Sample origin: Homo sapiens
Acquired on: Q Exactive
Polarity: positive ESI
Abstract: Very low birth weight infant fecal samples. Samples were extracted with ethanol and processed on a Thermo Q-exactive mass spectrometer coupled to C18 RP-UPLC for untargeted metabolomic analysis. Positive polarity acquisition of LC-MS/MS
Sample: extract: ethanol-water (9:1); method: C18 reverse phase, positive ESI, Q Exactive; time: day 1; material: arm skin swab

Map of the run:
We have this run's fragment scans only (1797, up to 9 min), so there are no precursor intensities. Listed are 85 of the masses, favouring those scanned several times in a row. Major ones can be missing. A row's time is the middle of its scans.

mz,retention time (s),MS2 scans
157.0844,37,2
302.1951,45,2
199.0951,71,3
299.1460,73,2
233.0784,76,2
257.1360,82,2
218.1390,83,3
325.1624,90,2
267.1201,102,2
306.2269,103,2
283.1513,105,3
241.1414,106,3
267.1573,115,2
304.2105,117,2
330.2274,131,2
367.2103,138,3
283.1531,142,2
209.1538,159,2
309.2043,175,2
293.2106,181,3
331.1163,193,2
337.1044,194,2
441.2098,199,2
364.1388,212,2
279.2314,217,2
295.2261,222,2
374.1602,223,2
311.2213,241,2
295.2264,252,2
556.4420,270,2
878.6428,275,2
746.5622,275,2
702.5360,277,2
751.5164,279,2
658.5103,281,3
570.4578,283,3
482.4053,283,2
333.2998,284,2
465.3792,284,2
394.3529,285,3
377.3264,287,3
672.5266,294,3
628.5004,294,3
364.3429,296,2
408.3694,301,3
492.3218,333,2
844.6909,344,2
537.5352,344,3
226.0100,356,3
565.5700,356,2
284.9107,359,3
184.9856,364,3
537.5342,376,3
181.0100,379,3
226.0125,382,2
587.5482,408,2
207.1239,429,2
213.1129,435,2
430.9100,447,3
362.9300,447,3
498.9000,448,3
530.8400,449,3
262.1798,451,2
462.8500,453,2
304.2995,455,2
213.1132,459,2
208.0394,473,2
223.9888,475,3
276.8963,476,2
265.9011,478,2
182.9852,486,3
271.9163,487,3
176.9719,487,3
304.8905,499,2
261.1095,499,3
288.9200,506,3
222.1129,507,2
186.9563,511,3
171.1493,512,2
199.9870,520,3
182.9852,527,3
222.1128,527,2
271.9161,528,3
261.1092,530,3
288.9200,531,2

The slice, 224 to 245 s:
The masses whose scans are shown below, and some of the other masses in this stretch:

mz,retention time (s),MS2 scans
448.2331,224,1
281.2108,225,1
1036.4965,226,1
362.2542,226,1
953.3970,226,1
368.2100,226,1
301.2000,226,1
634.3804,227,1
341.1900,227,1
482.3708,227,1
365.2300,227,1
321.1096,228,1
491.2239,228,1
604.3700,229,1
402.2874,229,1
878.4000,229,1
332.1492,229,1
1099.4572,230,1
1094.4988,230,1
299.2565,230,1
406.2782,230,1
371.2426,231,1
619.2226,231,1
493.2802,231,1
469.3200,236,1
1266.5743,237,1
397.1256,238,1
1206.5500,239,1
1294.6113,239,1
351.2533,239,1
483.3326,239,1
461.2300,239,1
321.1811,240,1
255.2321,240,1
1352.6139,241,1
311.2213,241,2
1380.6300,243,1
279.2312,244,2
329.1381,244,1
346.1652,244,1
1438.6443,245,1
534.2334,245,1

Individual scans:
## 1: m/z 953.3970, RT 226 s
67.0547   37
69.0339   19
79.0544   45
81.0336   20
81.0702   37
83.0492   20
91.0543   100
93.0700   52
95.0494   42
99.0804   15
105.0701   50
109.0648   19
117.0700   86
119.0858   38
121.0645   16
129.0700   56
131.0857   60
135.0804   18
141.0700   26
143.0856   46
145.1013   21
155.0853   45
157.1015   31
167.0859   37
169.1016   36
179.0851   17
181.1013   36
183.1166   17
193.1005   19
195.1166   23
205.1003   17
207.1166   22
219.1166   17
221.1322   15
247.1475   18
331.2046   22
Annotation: Fragments with one fitting formula: 169.1016 C13H13+, 157.1015 C12H13+, 155.0853 C12H11+, 145.1013 C11H13+, 143.0856 C11H11+, 141.0700 C11H9+, 131.0857 C10H11+, 129.0700 C10H9+, 119.0858 C9H11+, 117.0700 C9H9+, 105.0701 C8H9+, 95.0494 C6H7O+, 93.0700 C7H9+, 91.0543 C7H7+, 81.0702 C6H9+, 79.0544 C6H7+, 69.0339 C4H5O+, 67.0547 C5H7+.

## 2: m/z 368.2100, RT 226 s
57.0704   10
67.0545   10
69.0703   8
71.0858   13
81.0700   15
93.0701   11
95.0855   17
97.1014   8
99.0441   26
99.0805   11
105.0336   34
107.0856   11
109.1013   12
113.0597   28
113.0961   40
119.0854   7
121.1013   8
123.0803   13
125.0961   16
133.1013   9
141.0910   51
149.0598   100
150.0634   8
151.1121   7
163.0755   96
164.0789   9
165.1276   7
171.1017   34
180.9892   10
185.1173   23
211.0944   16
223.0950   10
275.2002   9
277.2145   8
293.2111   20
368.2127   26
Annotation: Fragments with one fitting formula: 151.1121 C10H15O+, 133.1013 C10H13+, 121.1013 C9H13+, 119.0854 C9H11+, 109.1013 C8H13+, 107.0856 C8H11+, 97.1014 C7H13+, 95.0855 C7H11+, 93.0701 C7H9+, 81.0700 C6H9+, 71.0858 C5H11+, 69.0703 C5H9+, 67.0545 C5H7+, 57.0704 C4H9+. Formula candidates: C16H34NO6S+ 0.19.

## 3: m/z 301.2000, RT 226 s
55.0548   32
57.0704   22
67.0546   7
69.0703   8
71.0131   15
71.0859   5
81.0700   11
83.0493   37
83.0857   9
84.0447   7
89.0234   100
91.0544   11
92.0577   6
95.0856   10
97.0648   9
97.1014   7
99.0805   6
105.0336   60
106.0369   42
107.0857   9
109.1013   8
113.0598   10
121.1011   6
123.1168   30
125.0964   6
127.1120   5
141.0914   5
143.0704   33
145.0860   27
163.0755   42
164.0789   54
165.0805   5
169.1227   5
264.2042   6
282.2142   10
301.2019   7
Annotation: Tentative composition C16H29O5+. Another ion of the same compound would help confirm this.
Peaks:
  m/z 55.0548 C4H7+
  m/z 57.0704 C4H9+
  m/z 67.0546 C5H7+
  m/z 69.0703 C5H9+
  m/z 71.0131 C3H3O2+
  m/z 71.0859 C5H11+
  m/z 81.0700 C6H9+
  m/z 83.0493 C5H7O+
  m/z 83.0857 C6H11+
  m/z 89.0234 C3H5O3+
  m/z 91.0544 C7H7+
  m/z 95.0856 C7H11+
  m/z 97.0648 C6H9O+
  m/z 97.1014 C7H13+
  m/z 99.0805 C6H11O+
  m/z 105.0336 C7H5O+
  m/z 107.0857 C8H11+
  m/z 109.1013 C8H13+
  m/z 113.0598 C6H9O2+
  m/z 121.1011 C9H13+
  m/z 123.1168 C9H15+
  m/z 125.0964 C8H13O+
  m/z 127.1120 C8H15O+
  m/z 141.0914 C8H13O2+
  m/z 143.0704 C7H11O3+
  m/z 145.0860 C7H13O3+
  m/z 163.0755 C10H11O2+
  m/z 169.1227 C10H17O2+
  m/z 301.2019 C16H29O5+ (precursor)

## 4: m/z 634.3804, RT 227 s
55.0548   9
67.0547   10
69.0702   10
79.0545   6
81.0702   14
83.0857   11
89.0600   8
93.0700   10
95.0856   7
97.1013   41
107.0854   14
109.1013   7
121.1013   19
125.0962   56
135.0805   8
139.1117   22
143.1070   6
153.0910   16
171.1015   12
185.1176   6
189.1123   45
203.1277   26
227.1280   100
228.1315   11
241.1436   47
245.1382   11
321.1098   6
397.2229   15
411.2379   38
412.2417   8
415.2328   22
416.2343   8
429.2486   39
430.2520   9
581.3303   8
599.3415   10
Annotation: Tentative composition C31H56NO12+.
Peaks:
  m/z 55.0548 C4H7+
  m/z 67.0547 C5H7+
  m/z 69.0702 C5H9+
  m/z 79.0545 C6H7+
  m/z 81.0702 C6H9+
  m/z 83.0857 C6H11+
  m/z 89.0600 C4H9O2+
  m/z 93.0700 C7H9+
  m/z 95.0856 C7H11+
  m/z 97.1013 C7H13+
  m/z 107.0854 C8H11+
  m/z 109.1013 C8H13+
  m/z 121.1013 C9H13+
  m/z 125.0962 C8H13O+
  m/z 135.0805 C9H11O+
  m/z 139.1117 C9H15O+
  m/z 143.1070 C8H15O2+
  m/z 153.0910 C9H13O2+
  m/z 171.1015 C9H15O3+
  m/z 185.1176 C10H17O3+
  m/z 189.1123 C9H17O4+
  m/z 203.1277 C10H19O4+
  m/z 227.1280 C12H19O4+
  m/z 241.1436 C13H21O4+
  m/z 245.1382 C12H21O5+
  m/z 397.2229 C21H33O7+
  m/z 411.2379 C22H35O7+
  m/z 415.2328 C21H35O8+
  m/z 429.2486 C22H37O8+
  m/z 581.3303 C31H49O10+ (loss of 2 H2O + NH3)
  m/z 599.3415 C31H51O11+ (loss of H2O + NH3)

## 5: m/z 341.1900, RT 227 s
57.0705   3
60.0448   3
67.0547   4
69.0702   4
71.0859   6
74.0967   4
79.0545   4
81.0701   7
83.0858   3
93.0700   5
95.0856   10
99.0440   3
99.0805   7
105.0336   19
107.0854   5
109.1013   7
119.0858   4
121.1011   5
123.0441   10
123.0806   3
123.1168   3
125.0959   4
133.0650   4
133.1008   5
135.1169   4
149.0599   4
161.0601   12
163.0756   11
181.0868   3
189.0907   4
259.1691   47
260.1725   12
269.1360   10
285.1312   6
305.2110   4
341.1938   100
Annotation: Fragments with one fitting formula: 135.1169 C10H15+, 133.1008 C10H13+, 123.1168 C9H15+, 121.1011 C9H13+, 119.0858 C9H11+, 109.1013 C8H13+, 107.0854 C8H11+, 95.0856 C7H11+, 93.0700 C7H9+, 83.0858 C6H11+, 81.0701 C6H9+, 79.0545 C6H7+, 74.0967 C4H12N+, 71.0859 C5H11+, 69.0702 C5H9+, 67.0547 C5H7+, 60.0448 C2H6NO+, 57.0705 C4H9+.

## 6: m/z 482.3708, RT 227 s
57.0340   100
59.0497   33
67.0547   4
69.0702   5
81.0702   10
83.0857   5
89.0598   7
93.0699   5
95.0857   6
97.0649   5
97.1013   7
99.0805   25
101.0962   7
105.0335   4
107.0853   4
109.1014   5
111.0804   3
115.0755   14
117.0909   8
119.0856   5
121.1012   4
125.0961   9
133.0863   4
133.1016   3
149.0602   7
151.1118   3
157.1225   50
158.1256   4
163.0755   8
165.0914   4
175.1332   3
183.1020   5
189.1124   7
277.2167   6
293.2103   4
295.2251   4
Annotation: Ion C24H52NO8+, likely [M+NH4]+ of C24H48O8; structure open.
Peaks:
  m/z 57.0340 C3H5O+
  m/z 59.0497 C3H7O+
  m/z 69.0702 C5H9+
  m/z 81.0702 C6H9+
  m/z 83.0857 C6H11+
  m/z 89.0598 C4H9O2+
  m/z 93.0699 C7H9+
  m/z 95.0857 C7H11+
  m/z 97.0649 C6H9O+
  m/z 97.1013 C7H13+
  m/z 99.0805 C6H11O+
  m/z 101.0962 C6H13O+
  m/z 107.0853 C8H11+
  m/z 109.1014 C8H13+
  m/z 115.0755 C6H11O2+
  m/z 117.0909 C6H13O2+
  m/z 119.0856 C9H11+
  m/z 125.0961 C8H13O+
  m/z 149.0602 C9H9O2+
  m/z 157.1225 C9H17O2+
  m/z 163.0755 C10H11O2+
  m/z 165.0914 C10H13O2+
  m/z 183.1020 C10H15O3+
  m/z 189.1124 C9H17O4+
Ranked candidates for C24H48O8 [M+NH4]+:
  C=CCOCC(C)OCC(C)OCC(C)OCC(C)OCC(C)OCC(C)OCC(C)O (in silico) 10%
  1,5,9,13,17,21,25,29-octaoxacyclodotriacontane, C1COCCCOCCCOCCCOCCCOCCCOCCCOCCCOC1 8%
  other 82%

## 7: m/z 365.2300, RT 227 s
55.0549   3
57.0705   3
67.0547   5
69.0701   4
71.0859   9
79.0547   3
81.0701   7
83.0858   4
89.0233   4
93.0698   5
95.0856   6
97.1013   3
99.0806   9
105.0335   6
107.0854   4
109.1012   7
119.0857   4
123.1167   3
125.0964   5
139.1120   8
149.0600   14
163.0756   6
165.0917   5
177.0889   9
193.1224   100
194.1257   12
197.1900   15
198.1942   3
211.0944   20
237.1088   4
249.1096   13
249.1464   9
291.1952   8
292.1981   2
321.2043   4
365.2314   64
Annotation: Tentative composition C19H34NaO5+. Another ion of the same compound would help confirm this.
Peaks:
  m/z 67.0547 C5H7+
  m/z 69.0701 C5H9+
  m/z 71.0859 C5H11+
  m/z 81.0701 C6H9+
  m/z 93.0698 C7H9+
  m/z 95.0856 C7H11+
  m/z 99.0806 C6H11O+
  m/z 105.0335 C7H5O+
  m/z 107.0854 C8H11+
  m/z 109.1012 C8H13+
  m/z 125.0964 C8H13O+
  m/z 139.1120 C9H15O+
  m/z 149.0600 C9H9O2+
  m/z 163.0756 C10H11O2+
  m/z 165.0917 C10H13O2+
  m/z 177.0889 C9H14NaO2+
  m/z 193.1224 C12H17O2+
  m/z 197.1900 C13H25O+
  m/z 211.0944 C9H16NaO4+
  m/z 237.1088 C11H18NaO4+
  m/z 249.1096 C12H18NaO4+
  m/z 249.1464 C13H22NaO3+
  m/z 291.1952 C18H27O3+
  m/z 321.2043 C17H30NaO4+ (loss of C2H4O)
  m/z 365.2314 C19H34NaO5+ (precursor)

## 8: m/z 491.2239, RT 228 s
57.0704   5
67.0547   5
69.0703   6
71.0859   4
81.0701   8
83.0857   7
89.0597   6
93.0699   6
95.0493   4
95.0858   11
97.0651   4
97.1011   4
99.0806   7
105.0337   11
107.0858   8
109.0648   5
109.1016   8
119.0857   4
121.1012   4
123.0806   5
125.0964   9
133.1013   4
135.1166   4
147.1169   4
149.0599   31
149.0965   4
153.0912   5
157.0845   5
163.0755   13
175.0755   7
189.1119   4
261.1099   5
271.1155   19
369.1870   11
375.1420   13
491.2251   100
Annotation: Ion C24H36NaO9+, likely [M+Na]+ of C24H36O9; structure open.
Peaks:
  m/z 57.0704 C4H9+
  m/z 67.0547 C5H7+
  m/z 69.0703 C5H9+
  m/z 71.0859 C5H11+
  m/z 81.0701 C6H9+
  m/z 83.0857 C6H11+
  m/z 89.0597 C4H9O2+
  m/z 93.0699 C7H9+
  m/z 95.0493 C6H7O+
  m/z 95.0858 C7H11+
  m/z 97.0651 C6H9O+
  m/z 97.1011 C7H13+
  m/z 99.0806 C6H11O+
  m/z 105.0337 C7H5O+
  m/z 107.0858 C8H11+
  m/z 109.0648 C7H9O+
  m/z 109.1016 C8H13+
  m/z 119.0857 C9H11+
  m/z 121.1012 C9H13+
  m/z 123.0806 C8H11O+
  m/z 125.0964 C8H13O+
  m/z 133.1013 C10H13+
  m/z 135.1166 C10H15+
  m/z 147.1169 C11H15+
  m/z 149.0599 C9H9O2+
  m/z 149.0965 C10H13O+
  m/z 153.0912 C9H13O2+
  m/z 157.0845 C6H14NaO3+
  m/z 163.0755 C10H11O2+
  m/z 175.0755 C11H11O2+
  m/z 189.1119 C9H17O4+
  m/z 261.1099 C13H18NaO4+
  m/z 271.1155 C11H20NaO6+
  m/z 369.1870 C17H30NaO7+
  m/z 375.1420 C18H24NaO7+
  m/z 491.2251 C24H36NaO9+ (precursor)

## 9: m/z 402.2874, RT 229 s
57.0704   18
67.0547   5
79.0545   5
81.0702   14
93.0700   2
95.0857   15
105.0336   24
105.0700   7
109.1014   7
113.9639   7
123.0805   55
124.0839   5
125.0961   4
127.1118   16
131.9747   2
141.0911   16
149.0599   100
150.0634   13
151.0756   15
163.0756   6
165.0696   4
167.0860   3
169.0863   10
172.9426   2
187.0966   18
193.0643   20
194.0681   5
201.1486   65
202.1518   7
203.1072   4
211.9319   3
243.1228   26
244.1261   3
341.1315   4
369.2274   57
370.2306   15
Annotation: Tentative composition C21H40NO6+. A better scan would help confirm this.
Peaks:
  m/z 57.0704 C4H9+
  m/z 67.0547 C5H7+
  m/z 79.0545 C6H7+
  m/z 81.0702 C6H9+
  m/z 95.0857 C7H11+
  m/z 105.0336 C7H5O+
  m/z 105.0700 C8H9+
  m/z 109.1014 C8H13+
  m/z 123.0805 C8H11O+
  m/z 127.1118 C8H15O+
  m/z 141.0911 C8H13O2+
  m/z 149.0599 C9H9O2+
  m/z 151.0756 C9H11O2+
  m/z 163.0756 C10H11O2+
  m/z 169.0863 C9H13O3+
  m/z 187.0966 C9H15O4+
  m/z 201.1486 C11H21O3+
  m/z 203.1072 C13H15O2+
  m/z 243.1228 C12H19O5+
Ranked candidates for C21H36O6 [M+NH4]+:
  CCC1OC(=O)C(C)C(=O)C(C)C(O)C(C)CC(C)C(=O)C(C)C(O)C1C 8%
  CCCC1OC(=O)C(C)C(O)C(C)C(=O)C(C)CCC(=O)C(C)C(O)C1C 5%
  other 87%

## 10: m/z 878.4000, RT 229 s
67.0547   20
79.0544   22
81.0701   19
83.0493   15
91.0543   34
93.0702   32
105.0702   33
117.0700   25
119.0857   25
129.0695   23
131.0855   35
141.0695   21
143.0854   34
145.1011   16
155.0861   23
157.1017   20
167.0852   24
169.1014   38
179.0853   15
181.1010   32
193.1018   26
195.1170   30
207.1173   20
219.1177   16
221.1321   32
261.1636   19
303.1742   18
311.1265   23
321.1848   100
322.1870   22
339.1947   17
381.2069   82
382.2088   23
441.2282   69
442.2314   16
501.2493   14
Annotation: Fragments with one fitting formula: 169.1014 C13H13+, 157.1017 C12H13+, 155.0861 C12H11+, 145.1011 C11H13+, 143.0854 C11H11+, 141.0695 C11H9+, 131.0855 C10H11+, 129.0695 C10H9+, 119.0857 C9H11+, 117.0700 C9H9+, 105.0702 C8H9+, 93.0702 C7H9+, 91.0543 C7H7+, 83.0493 C5H7O+, 81.0701 C6H9+, 79.0544 C6H7+, 67.0547 C5H7+.

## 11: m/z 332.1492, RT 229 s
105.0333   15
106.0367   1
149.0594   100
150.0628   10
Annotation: [M+NH4]+ of C18H18O5; best candidate, uncertain: Diethylene glycol dibenzoate, O=C(OCCOCCOC(=O)c1ccccc1)c1ccccc1.
Peaks:
  m/z 105.0333 C7H5O+
  m/z 149.0594 C9H9O2+
Ranked candidates for C18H18O5 [M+NH4]+:
  Diethylene glycol dibenzoate, O=C(OCCOCCOC(=O)c1ccccc1)c1ccccc1 70%
  other 30%

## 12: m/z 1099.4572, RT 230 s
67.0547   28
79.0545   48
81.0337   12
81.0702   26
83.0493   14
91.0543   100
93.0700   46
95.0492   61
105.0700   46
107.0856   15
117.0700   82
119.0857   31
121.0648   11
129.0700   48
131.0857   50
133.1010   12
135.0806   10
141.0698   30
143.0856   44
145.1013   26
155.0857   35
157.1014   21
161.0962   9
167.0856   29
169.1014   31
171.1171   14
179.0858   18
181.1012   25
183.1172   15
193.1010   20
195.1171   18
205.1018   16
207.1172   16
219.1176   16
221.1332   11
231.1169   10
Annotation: Fragments with one fitting formula: 171.1171 C13H15+, 169.1014 C13H13+, 157.1014 C12H13+, 155.0857 C12H11+, 145.1013 C11H13+, 143.0856 C11H11+, 141.0698 C11H9+, 133.1010 C10H13+, 131.0857 C10H11+, 129.0700 C10H9+, 119.0857 C9H11+, 117.0700 C9H9+, 107.0856 C8H11+, 105.0700 C8H9+, 93.0700 C7H9+, 91.0543 C7H7+, 83.0493 C5H7O+, 81.0702 C6H9+, 81.0337 C5H5O+, 79.0545 C6H7+, 67.0547 C5H7+.

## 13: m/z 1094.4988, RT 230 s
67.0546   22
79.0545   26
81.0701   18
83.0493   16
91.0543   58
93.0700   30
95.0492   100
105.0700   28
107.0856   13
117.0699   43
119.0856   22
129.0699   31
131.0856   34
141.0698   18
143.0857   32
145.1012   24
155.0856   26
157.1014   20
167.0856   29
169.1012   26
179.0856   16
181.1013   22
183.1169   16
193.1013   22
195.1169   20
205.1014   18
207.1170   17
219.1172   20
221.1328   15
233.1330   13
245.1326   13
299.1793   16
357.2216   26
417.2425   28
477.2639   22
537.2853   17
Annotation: Fragments with one fitting formula: 169.1012 C13H13+, 157.1014 C12H13+, 155.0856 C12H11+, 145.1012 C11H13+, 143.0857 C11H11+, 141.0698 C11H9+, 131.0856 C10H11+, 129.0699 C10H9+, 119.0856 C9H11+, 117.0699 C9H9+, 107.0856 C8H11+, 105.0700 C8H9+, 93.0700 C7H9+, 91.0543 C7H7+, 83.0493 C5H7O+, 81.0701 C6H9+, 79.0545 C6H7+, 67.0546 C5H7+.

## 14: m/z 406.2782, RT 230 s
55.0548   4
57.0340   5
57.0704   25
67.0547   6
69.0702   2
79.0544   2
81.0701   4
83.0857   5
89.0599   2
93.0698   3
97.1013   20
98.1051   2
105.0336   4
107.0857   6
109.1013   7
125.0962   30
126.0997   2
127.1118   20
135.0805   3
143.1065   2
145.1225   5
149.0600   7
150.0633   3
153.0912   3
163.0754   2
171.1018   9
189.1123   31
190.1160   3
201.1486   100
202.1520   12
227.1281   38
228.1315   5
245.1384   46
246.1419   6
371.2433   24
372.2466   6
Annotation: Tentative composition C20H40NO7+.
Peaks:
  m/z 57.0340 C3H5O+
  m/z 57.0704 C4H9+
  m/z 67.0547 C5H7+
  m/z 83.0857 C6H11+
  m/z 97.1013 C7H13+
  m/z 107.0857 C8H11+
  m/z 109.1013 C8H13+
  m/z 125.0962 C8H13O+
  m/z 127.1118 C8H15O+
  m/z 145.1225 C8H17O2+
  m/z 149.0600 C9H9O2+
  m/z 171.1018 C9H15O3+
  m/z 189.1123 C9H17O4+
  m/z 201.1486 C11H21O3+
  m/z 245.1384 C12H21O5+
  m/z 371.2433 C20H35O6+ (loss of H2O + NH3)

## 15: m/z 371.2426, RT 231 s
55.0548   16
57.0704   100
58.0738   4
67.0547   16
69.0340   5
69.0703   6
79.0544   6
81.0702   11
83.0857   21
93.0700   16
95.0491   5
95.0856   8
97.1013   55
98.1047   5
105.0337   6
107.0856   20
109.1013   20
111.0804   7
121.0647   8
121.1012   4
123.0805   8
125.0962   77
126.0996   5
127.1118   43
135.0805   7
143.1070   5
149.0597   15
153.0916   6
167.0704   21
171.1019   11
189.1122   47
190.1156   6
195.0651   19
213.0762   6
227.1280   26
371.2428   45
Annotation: Tentative composition C20H35O6+.
Peaks:
  m/z 55.0548 C4H7+
  m/z 57.0704 C4H9+
  m/z 67.0547 C5H7+
  m/z 69.0340 C4H5O+
  m/z 69.0703 C5H9+
  m/z 79.0544 C6H7+
  m/z 81.0702 C6H9+
  m/z 83.0857 C6H11+
  m/z 93.0700 C7H9+
  m/z 95.0491 C6H7O+
  m/z 95.0856 C7H11+
  m/z 97.1013 C7H13+
  m/z 105.0337 C7H5O+
  m/z 107.0856 C8H11+
  m/z 109.1013 C8H13+
  m/z 111.0804 C7H11O+
  m/z 121.0647 C8H9O+
  m/z 121.1012 C9H13+
  m/z 123.0805 C8H11O+
  m/z 125.0962 C8H13O+
  m/z 127.1118 C8H15O+
  m/z 135.0805 C9H11O+
  m/z 143.1070 C8H15O2+
  m/z 149.0597 C9H9O2+
  m/z 153.0916 C9H13O2+
  m/z 167.0704 C9H11O3+
  m/z 171.1019 C9H15O3+
  m/z 189.1122 C9H17O4+
  m/z 195.0651 C10H11O4+
  m/z 213.0762 C10H13O5+
  m/z 227.1280 C12H19O4+
  m/z 371.2428 C20H35O6+ (precursor)

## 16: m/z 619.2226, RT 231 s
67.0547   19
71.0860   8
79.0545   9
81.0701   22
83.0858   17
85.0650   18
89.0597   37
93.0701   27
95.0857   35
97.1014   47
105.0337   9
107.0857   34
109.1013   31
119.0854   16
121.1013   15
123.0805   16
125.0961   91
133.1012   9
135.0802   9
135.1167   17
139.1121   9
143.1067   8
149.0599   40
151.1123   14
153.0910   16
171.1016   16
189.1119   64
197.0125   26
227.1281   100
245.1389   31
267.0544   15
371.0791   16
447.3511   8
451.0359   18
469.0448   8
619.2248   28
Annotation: Formula candidates: C27H39O16+ 0.84. The first would be C27H38O16 as [M+H]+. If C27H39O16+: fragments: 451.0359 C15H15O16+, 245.1389 C12H21O5+, 227.1281 C12H19O4+, 189.1119 C9H17O4+, 171.1016 C9H15O3+, 153.0910 C9H13O2+, 151.1123 C10H15O+, 149.0599 C9H9O2+, 143.1067 C8H15O2+, 139.1121 C9H15O+, 135.1167 C10H15+, 135.0802 C9H11O+, 133.1012 C10H13+, 125.0961 C8H13O+, 123.0805 C8H11O+, 121.1013 C9H13+, 119.0854 C9H11+, 109.1013 C8H13+, 107.0857 C8H11+, 105.0337 C7H5O+, 97.1014 C7H13+, 95.0857 C7H11+, 93.0701 C7H9+, 89.0597 C4H9O2+, 85.0650 C5H9O+, 83.0858 C6H11+, 81.0701 C6H9+, 79.0545 C6H7+, 71.0860 C5H11+, 67.0547 C5H7+.

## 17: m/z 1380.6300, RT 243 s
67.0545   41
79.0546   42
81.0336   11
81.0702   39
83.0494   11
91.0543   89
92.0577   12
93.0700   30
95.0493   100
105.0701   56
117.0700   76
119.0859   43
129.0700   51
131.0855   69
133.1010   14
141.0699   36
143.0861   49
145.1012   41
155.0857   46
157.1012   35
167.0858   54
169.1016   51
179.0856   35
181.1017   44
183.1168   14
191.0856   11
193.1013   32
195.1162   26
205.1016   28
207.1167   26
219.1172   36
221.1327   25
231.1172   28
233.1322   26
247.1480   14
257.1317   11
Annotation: Fragments with one fitting formula: 169.1016 C13H13+, 157.1012 C12H13+, 155.0857 C12H11+, 145.1012 C11H13+, 143.0861 C11H11+, 141.0699 C11H9+, 133.1010 C10H13+, 131.0855 C10H11+, 129.0700 C10H9+, 119.0859 C9H11+, 117.0700 C9H9+, 105.0701 C8H9+, 95.0493 C6H7O+, 93.0700 C7H9+, 91.0543 C7H7+, 83.0494 C5H7O+, 81.0702 C6H9+, 79.0546 C6H7+, 67.0545 C5H7+.

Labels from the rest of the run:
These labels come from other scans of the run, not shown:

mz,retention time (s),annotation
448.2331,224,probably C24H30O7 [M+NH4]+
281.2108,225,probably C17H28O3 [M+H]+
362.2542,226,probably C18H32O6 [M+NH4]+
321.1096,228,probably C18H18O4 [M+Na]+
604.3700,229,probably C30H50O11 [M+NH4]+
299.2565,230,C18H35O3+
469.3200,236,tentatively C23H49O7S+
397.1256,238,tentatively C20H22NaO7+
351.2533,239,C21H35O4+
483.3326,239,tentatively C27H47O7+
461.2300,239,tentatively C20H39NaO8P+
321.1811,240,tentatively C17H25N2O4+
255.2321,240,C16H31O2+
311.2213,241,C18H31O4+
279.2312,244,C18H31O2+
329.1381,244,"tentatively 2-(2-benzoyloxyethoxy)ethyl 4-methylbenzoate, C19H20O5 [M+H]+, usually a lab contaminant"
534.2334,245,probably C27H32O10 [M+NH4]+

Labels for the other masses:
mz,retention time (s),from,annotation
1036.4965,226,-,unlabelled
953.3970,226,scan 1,unlabelled
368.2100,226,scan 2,unlabelled
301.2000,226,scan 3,tentatively C16H29O5+
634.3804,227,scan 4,tentatively C31H56NO12+
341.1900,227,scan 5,unlabelled
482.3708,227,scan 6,probably C24H48O8 [M+NH4]+
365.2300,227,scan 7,tentatively C19H34NaO5+
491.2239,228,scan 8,probably C24H36O9 [M+Na]+
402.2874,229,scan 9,tentatively C21H40NO6+
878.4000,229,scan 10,unlabelled
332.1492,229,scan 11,"tentatively Diethylene glycol dibenzoate, C18H18O5 [M+NH4]+, usually a lab contaminant"
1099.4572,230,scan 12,unlabelled
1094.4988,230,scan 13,unlabelled
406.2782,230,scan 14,tentatively C20H40NO7+
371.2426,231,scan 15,tentatively C20H35O6+
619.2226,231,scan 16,unlabelled
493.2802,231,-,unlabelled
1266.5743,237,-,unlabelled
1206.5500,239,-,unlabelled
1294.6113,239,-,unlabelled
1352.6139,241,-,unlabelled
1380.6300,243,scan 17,unlabelled
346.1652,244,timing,"probably [M+NH4]+ of the molecule that gives 329.1381 (tentatively 2-(2-benzoyloxyethoxy)ethyl 4-methylbenzoate), usually a lab contaminant"
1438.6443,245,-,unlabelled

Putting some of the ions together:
- At 244 s, 2 masses probably come from one molecule, tentatively 2-(2-benzoyloxyethoxy)ethyl 4-methylbenzoate (C19H20O5), usually a lab contaminant: 329.1381 [M+H]+ and 346.1652 [M+NH4]+.